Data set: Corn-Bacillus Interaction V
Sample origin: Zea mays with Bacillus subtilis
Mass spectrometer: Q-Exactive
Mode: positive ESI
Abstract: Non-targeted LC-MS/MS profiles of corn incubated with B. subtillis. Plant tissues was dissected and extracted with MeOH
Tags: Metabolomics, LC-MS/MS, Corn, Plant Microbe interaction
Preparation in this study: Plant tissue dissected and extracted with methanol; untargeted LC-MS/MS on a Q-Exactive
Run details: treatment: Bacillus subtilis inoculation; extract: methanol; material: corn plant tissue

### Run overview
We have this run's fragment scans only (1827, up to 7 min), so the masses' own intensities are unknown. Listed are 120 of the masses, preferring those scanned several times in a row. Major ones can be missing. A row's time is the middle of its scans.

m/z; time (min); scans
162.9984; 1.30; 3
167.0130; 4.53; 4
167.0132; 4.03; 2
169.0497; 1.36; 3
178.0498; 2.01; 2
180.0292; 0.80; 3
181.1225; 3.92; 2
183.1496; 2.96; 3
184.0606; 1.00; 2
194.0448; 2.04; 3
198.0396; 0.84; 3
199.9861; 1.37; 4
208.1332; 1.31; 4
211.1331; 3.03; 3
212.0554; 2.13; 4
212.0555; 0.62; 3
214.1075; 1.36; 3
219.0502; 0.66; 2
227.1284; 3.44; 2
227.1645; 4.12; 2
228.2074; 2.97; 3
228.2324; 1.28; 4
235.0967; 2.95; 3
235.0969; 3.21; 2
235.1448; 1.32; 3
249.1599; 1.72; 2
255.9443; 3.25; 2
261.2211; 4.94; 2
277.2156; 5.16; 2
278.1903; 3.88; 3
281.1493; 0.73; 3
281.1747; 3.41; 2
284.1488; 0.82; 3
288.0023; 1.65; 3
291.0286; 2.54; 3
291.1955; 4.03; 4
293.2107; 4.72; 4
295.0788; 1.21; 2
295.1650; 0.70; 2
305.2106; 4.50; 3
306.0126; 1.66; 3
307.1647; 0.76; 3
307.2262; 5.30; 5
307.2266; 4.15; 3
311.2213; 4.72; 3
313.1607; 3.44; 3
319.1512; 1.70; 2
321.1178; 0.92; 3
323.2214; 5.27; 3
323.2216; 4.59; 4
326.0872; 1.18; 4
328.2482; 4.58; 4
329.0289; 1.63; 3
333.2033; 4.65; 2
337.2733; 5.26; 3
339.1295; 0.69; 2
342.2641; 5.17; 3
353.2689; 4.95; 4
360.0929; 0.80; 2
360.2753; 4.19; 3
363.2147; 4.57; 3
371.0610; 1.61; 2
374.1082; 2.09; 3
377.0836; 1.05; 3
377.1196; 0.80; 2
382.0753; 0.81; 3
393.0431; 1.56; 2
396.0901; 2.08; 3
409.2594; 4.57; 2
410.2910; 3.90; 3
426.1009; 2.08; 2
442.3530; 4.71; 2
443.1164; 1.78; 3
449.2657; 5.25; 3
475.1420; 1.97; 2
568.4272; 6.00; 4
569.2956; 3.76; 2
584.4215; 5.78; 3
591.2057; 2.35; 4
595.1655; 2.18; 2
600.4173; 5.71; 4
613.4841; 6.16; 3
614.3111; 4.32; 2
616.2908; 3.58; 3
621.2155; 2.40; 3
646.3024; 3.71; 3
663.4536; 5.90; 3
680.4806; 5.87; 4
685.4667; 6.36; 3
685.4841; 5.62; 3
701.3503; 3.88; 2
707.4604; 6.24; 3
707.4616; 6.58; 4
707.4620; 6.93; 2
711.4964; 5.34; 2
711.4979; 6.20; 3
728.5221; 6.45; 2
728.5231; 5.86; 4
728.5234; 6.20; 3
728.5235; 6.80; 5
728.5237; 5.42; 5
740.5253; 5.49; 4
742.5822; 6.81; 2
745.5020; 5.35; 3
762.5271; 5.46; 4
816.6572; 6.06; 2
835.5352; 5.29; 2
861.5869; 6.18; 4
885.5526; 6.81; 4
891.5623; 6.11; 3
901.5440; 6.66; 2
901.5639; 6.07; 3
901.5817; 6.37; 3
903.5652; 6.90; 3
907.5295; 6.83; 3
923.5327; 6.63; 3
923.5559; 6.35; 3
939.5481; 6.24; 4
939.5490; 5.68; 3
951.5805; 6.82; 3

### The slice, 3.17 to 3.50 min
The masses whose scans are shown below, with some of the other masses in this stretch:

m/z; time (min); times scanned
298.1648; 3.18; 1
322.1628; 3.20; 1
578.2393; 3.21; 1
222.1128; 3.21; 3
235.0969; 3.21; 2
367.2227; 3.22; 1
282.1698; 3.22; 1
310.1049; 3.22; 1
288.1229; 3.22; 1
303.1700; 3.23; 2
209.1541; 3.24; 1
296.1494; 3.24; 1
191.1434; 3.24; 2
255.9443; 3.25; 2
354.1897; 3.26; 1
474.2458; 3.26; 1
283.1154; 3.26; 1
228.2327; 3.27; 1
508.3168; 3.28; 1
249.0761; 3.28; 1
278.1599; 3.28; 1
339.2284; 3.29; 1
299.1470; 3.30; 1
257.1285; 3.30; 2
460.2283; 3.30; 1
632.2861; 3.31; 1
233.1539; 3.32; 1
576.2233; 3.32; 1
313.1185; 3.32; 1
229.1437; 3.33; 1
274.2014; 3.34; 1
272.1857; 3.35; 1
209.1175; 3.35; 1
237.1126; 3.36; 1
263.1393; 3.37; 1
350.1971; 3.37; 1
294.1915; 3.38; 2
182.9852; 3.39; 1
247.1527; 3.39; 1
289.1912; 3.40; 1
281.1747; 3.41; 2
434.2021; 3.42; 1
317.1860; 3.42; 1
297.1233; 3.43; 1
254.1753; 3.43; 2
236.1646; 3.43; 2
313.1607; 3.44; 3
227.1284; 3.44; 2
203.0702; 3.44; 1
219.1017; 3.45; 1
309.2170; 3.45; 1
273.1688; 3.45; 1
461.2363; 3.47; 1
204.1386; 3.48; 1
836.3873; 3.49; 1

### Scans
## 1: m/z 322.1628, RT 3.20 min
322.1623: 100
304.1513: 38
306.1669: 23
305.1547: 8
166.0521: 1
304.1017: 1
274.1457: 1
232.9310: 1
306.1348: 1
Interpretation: Best ion formula, uncertain: C15H25NNaO5+. Estimated probability 0.51.
Annotated peaks: 304.1513 = C15H23NNaO4+; 322.1623 = C15H25NNaO5+ (precursor)

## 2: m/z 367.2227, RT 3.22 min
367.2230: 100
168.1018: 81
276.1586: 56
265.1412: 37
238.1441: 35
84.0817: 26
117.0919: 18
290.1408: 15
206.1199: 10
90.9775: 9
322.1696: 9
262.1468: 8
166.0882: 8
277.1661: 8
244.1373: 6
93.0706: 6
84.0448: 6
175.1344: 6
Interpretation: Neutral losses: C3H9NO2 to 276.1586. Low-mass fragments fit 117.0919 C6H13O2+, 93.0706 C7H9+, 84.0817 C5H10N+, 84.0448 C4H6NO+. Possible markers: 84.0817 (lysine or pipecolate immonium). No formula scored well. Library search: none.

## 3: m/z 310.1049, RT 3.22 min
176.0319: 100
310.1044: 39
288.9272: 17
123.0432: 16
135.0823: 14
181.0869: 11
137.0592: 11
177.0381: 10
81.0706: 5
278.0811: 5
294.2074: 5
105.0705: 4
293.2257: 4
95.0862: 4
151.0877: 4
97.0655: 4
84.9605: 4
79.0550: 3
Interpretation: C16H17NNaO4+; most likely C16H17NO4 as [M+Na]+. No structure assigned. Estimated probability 0.83.
Annotated peaks: 81.0706 = C6H9+; 105.0705 = C8H9+; 123.0432 = C7H7O2+; 137.0592 = C8H9O2+; 176.0319 = C7H7NNaO3+; 181.0869 = C10H13O3+; 310.1044 = C16H17NNaO4+ (precursor)

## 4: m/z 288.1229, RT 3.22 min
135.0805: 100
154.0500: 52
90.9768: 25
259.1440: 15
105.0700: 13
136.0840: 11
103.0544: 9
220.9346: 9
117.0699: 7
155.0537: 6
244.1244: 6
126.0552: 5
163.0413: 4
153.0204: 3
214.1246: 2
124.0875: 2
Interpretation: Elutes with scan 3, and together they fit one molecule, C16H17NO4, as [M+Na]+ there and [M+H]+ here. The ion is then C16H18NO4+.
Annotated peaks: 103.0544 = C8H7+; 105.0700 = C8H9+; 117.0699 = C9H9+; 126.0552 = C6H8NO2+; 135.0805 = C9H11O+; 154.0500 = C7H8NO3+

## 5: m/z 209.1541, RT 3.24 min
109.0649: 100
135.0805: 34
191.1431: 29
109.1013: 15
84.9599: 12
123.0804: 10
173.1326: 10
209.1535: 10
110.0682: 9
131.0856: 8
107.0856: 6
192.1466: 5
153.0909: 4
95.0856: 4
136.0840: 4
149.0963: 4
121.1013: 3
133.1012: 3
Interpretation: C13H21O2+; most likely C13H20O2 as [M+H]+. No structure assigned. Estimated probability 0.85.
Annotated peaks: 95.0856 = C7H11+; 107.0856 = C8H11+; 109.0649 = C7H9O+; 109.1013 = C8H13+; 123.0804 = C8H11O+; 131.0856 = C10H11+; 135.0805 = C9H11O+; 153.0909 = C9H13O2+; 173.1326 = C13H17+; 191.1431 = C13H19O+; 209.1535 = C13H21O2+ (precursor)

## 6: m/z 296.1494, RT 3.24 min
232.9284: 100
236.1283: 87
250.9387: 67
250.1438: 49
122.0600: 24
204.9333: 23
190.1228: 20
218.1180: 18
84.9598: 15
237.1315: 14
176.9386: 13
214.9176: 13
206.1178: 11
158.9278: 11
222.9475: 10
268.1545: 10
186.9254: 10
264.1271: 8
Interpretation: C15H22NO5+; most likely C15H21NO5 as [M+H]+. No structure assigned. Some main peaks are unassigned, so the spectrum may be mixed.

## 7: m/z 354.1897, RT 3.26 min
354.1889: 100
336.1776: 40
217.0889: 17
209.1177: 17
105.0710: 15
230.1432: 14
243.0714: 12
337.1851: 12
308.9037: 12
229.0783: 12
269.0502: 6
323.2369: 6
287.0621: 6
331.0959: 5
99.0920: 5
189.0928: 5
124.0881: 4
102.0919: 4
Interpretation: Neutral losses: H2O to 336.1776. Low-mass fragments fit 102.0919 C5H12NO+, 99.0920 C5H11N2+. No formula scored well. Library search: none.

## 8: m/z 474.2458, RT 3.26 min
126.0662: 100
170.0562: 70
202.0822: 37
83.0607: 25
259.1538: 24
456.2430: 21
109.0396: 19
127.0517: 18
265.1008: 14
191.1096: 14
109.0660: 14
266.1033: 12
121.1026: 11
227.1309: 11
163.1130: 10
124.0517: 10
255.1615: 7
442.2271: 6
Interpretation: Low-mass fragments fit 109.0396 C5H5N2O+, 83.0607 C4H7N2+. No formula scored well. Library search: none.

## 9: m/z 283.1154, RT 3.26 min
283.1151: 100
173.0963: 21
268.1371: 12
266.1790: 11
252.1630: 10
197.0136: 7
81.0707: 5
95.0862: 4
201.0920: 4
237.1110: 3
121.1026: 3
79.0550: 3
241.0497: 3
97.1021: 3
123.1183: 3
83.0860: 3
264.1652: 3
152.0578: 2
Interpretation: Neutral losses: CH2O2 to 237.1110. Low-mass fragments fit 97.1021 C7H13+, 95.0862 C7H11+, 83.0860 C6H11+, 81.0707 C6H9+, 79.0550 C6H7+. No formula scored well. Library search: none.

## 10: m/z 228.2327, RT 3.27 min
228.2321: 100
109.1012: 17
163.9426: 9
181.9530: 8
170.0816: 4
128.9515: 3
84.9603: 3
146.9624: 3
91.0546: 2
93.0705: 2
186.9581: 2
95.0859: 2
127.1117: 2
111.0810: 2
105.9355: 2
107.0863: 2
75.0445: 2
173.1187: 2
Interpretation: Best ion formula, uncertain: C14H30NO+.

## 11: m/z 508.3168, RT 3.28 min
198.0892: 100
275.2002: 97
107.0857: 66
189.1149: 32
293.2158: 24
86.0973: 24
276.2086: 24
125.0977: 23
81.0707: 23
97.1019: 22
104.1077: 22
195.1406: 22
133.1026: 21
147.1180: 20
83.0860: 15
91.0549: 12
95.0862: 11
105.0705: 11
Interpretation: Low-mass fragments fit 107.0857 C8H11+, 105.0705 C8H9+, 104.1077 C5H14NO+, 97.1019 C7H13+, 95.0862 C7H11+, 91.0549 C7H7+, 86.0973 C5H12N+, 83.0860 C6H11+, 81.0707 C6H9+. Possible markers: 104.1077 (choline), 86.0973 (leucine or isoleucine immonium). No formula scored well. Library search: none.

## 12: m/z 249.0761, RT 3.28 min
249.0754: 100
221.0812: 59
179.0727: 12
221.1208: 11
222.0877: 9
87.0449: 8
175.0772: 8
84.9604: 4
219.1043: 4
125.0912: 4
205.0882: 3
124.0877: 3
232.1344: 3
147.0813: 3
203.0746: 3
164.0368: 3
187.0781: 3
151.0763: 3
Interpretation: Best ion formula, uncertain: C13H13O5+. Estimated probability 0.59.
Annotated peaks: 87.0449 = C4H7O2+; 147.0813 = C10H11O+; 151.0763 = C9H11O2+; 221.0812 = C12H13O4+; 249.0754 = C13H13O5+ (precursor)

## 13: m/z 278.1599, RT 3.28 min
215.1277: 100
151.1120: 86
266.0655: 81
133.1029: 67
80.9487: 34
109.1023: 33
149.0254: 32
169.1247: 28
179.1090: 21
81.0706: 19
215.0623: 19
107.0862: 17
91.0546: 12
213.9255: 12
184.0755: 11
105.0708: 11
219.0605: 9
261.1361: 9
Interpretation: C12H24NO6+; most likely C12H20O6 as [M+NH4]+. No structure assigned.

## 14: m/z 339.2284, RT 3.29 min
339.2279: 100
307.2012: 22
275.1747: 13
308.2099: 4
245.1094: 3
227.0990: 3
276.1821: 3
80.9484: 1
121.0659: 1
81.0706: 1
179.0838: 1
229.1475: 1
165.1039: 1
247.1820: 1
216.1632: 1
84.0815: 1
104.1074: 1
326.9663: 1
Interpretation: Best ion formula, uncertain: C21H32NaO2+. This ion alone may not settle the call.

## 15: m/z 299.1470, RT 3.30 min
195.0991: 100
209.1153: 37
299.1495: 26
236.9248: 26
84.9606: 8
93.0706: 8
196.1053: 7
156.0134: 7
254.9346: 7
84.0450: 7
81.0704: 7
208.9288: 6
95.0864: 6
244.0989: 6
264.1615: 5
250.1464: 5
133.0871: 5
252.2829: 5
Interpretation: Low-mass fragments fit 95.0864 C7H11+, 93.0706 C7H9+, 84.0450 C4H6NO+, 81.0704 C6H9+. No formula scored well. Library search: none.

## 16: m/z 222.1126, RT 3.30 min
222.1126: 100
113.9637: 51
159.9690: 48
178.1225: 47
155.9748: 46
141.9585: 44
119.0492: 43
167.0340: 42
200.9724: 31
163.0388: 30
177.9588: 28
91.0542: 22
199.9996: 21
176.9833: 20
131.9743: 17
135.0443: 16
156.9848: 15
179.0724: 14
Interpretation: Best ion formula, uncertain: C12H16NO3+. Some main peaks are unassigned, so the spectrum may be mixed.

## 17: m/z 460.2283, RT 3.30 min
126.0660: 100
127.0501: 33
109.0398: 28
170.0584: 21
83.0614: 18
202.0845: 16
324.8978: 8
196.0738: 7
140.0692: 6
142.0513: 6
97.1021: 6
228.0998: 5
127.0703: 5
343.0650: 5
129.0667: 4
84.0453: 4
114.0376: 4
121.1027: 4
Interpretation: Low-mass fragments fit 127.0501 C5H7N2O2+, 109.0398 C5H5N2O+, 97.1021 C7H13+, 83.0614 C4H7N2+. No formula scored well. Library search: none.

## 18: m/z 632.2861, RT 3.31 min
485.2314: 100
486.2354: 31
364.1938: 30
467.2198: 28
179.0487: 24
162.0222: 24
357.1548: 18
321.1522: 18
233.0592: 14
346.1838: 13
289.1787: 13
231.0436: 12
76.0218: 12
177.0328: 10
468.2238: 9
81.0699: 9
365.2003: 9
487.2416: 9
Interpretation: C28H46N3O11S+; most likely C28H45N3O11S as [M+H]+. No structure assigned. This scan alone may not settle the call. Estimated probability 0.79.
Annotated peaks: 76.0218 = C2H6NS+; 81.0699 = C6H9+; 162.0222 = C5H8NO3S+; 321.1522 = C18H25O3S+; 357.1548 = C17H25O8+; 364.1938 = C20H30NO3S+; 365.2003 = C17H33O6S+

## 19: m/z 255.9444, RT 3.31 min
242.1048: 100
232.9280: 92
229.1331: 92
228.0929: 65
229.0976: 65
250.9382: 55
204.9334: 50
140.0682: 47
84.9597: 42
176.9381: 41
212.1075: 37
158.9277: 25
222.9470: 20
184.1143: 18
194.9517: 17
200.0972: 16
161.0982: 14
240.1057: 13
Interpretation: Reads as inorganic or metal-containing ion. This scan alone may not settle the call. Estimated probability 0.78.

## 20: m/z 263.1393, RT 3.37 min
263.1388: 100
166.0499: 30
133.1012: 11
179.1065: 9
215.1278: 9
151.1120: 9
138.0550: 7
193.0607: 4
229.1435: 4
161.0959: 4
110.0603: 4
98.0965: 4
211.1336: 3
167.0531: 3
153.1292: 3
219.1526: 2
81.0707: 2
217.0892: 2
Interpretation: Best ion formula, uncertain: C14H19N2O3+. This scan alone may not settle the call. Estimated probability 0.76.
Candidates for C14H18N2O3 [M+H]+, with the chance of each: Methohexital, C=CCC1(C(C)C#CCC)C(=O)NC(=O)N(C)C1=O 0.35; other 0.65
Annotated peaks: 81.0707 = C6H9+; 98.0965 = C6H12N+; 110.0603 = C6H8NO+; 133.1012 = C10H13+; 138.0550 = C7H8NO2+; 151.1120 = C10H15O+; 161.0959 = C11H13O+; 166.0499 = C8H8NO3+; 179.1065 = C11H15O2+; 193.0607 = C9H9N2O3+; 263.1388 = C14H19N2O3+ (precursor)

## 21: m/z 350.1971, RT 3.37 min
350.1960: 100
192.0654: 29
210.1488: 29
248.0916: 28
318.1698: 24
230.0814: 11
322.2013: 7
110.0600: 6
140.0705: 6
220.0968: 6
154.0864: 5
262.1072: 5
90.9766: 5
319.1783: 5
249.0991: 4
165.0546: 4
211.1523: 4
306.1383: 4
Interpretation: Neutral losses: CO to 322.2013, CH4O to 318.1698. Ranked ion formulas (unconfirmed): C19H28NO5+, score 0.40. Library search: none.

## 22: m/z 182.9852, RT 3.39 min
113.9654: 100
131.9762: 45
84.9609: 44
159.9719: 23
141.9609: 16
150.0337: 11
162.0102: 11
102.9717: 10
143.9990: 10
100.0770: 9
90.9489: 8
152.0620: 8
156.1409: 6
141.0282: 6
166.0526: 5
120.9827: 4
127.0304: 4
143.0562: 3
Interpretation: Reads as inorganic or metal-containing ion. Estimated probability 0.80.

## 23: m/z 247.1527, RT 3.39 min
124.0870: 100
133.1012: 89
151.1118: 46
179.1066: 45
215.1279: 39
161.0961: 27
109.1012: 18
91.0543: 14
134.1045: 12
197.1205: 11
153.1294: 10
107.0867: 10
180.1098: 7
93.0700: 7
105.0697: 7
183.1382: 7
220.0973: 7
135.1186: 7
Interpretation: C12H23O5+; most likely C12H22O5 as [M+H]+. No structure assigned. Estimated probability 0.92.
Annotated peaks: 91.0543 = C7H7+; 93.0700 = C7H9+; 105.0697 = C8H9+; 109.1012 = C8H13+; 133.1012 = C10H13+; 151.1118 = C10H15O+; 161.0961 = C11H13O+; 179.1066 = C11H15O2+; 183.1382 = C11H19O2+; 215.1279 = C11H19O4+

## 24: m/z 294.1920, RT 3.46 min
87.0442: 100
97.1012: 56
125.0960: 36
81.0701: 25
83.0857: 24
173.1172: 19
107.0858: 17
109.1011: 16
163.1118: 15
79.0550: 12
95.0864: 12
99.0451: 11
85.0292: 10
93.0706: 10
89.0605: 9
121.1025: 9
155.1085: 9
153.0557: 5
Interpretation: Best ion formula, uncertain: C13H28NO6+. Estimated probability 0.66.
Annotated peaks: 79.0550 = C6H7+; 81.0701 = C6H9+; 83.0857 = C6H11+; 85.0292 = C4H5O2+; 87.0442 = C4H7O2+; 89.0605 = C4H9O2+; 93.0706 = C7H9+; 95.0864 = C7H11+; 97.1012 = C7H13+; 99.0451 = C5H7O2+; 107.0858 = C8H11+; 109.1011 = C8H13+; 125.0960 = C8H13O+; 153.0557 = C8H9O3+; 163.1118 = C11H15O+; 173.1172 = C9H17O3+

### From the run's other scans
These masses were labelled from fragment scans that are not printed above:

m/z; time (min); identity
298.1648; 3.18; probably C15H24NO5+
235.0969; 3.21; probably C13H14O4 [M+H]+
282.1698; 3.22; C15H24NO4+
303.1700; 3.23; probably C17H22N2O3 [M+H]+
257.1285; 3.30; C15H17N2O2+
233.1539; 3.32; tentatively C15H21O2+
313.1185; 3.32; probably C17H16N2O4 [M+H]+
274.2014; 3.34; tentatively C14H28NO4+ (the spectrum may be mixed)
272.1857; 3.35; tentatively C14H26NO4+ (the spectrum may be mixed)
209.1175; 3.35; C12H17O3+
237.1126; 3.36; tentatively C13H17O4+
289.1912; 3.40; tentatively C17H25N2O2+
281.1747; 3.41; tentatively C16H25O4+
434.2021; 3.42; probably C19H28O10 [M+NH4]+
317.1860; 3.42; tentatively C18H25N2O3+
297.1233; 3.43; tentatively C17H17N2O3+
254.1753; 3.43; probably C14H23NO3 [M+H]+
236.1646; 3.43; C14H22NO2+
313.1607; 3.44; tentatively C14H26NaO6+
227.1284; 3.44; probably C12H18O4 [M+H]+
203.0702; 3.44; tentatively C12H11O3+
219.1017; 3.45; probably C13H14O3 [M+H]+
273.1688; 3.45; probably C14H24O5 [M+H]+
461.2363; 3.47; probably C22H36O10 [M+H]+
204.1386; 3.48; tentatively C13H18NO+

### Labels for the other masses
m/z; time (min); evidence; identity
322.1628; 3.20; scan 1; tentatively C15H25NNaO5+
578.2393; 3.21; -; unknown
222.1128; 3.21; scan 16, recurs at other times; tentatively C12H16NO3+ (the spectrum may be mixed) (perhaps background, or a peak's tail)
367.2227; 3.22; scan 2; unknown
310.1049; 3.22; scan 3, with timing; probably [M+Na]+ of the molecule that gives 288.1229 (C16H17NO4)
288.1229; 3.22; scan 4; probably C16H17NO4 [M+H]+
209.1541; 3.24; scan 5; probably C13H20O2 [M+H]+
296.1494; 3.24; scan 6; probably C15H21NO5 [M+H]+ (the spectrum may be mixed)
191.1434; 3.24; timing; probably [M+H-H2O]+ of the molecule that gives 209.1541 (C13H20O2)
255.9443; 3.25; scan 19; probably an inorganic or metal-containing ion
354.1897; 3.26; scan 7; unknown
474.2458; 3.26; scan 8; unknown
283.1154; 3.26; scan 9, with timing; probably [M+Na]+ of the molecule that gives 278.1599 (C12H20O6)
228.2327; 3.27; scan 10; tentatively C14H30NO+
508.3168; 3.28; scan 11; unknown
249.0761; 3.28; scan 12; tentatively C13H13O5+
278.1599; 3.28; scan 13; probably C12H20O6 [M+NH4]+
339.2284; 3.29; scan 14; tentatively C21H32NaO2+
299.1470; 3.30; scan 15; unknown
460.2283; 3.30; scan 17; unknown
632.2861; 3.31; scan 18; probably C28H45N3O11S [M+H]+
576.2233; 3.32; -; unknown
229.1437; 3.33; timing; probably [M+H-H2O]+ of the molecule that gives 247.1527 (C12H22O5)
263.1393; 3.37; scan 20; tentatively C14H19N2O3+
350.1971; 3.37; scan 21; unknown
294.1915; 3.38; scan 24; tentatively C13H28NO6+
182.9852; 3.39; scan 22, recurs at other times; probably an inorganic or metal-containing ion (perhaps background, or a peak's tail)
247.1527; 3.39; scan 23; probably C12H22O5 [M+H]+
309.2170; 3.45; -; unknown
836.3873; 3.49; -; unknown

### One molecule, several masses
- At 3.22 min, 2 masses probably come from one molecule, C16H17NO4: 288.1229 [M+H]+ and 310.1049 [M+Na]+.
- At 3.24 min, 2 masses probably come from one molecule, C13H20O2: 209.1541 [M+H]+ and 191.1434 [M+H-H2O]+.
- At 3.28 min, 2 masses probably come from one molecule, C12H20O6: 278.1599 [M+NH4]+ and 283.1154 [M+Na]+.
- At 3.39 min, 2 masses probably come from one molecule, C12H22O5: 247.1527 [M+H]+ and 229.1437 [M+H-H2O]+.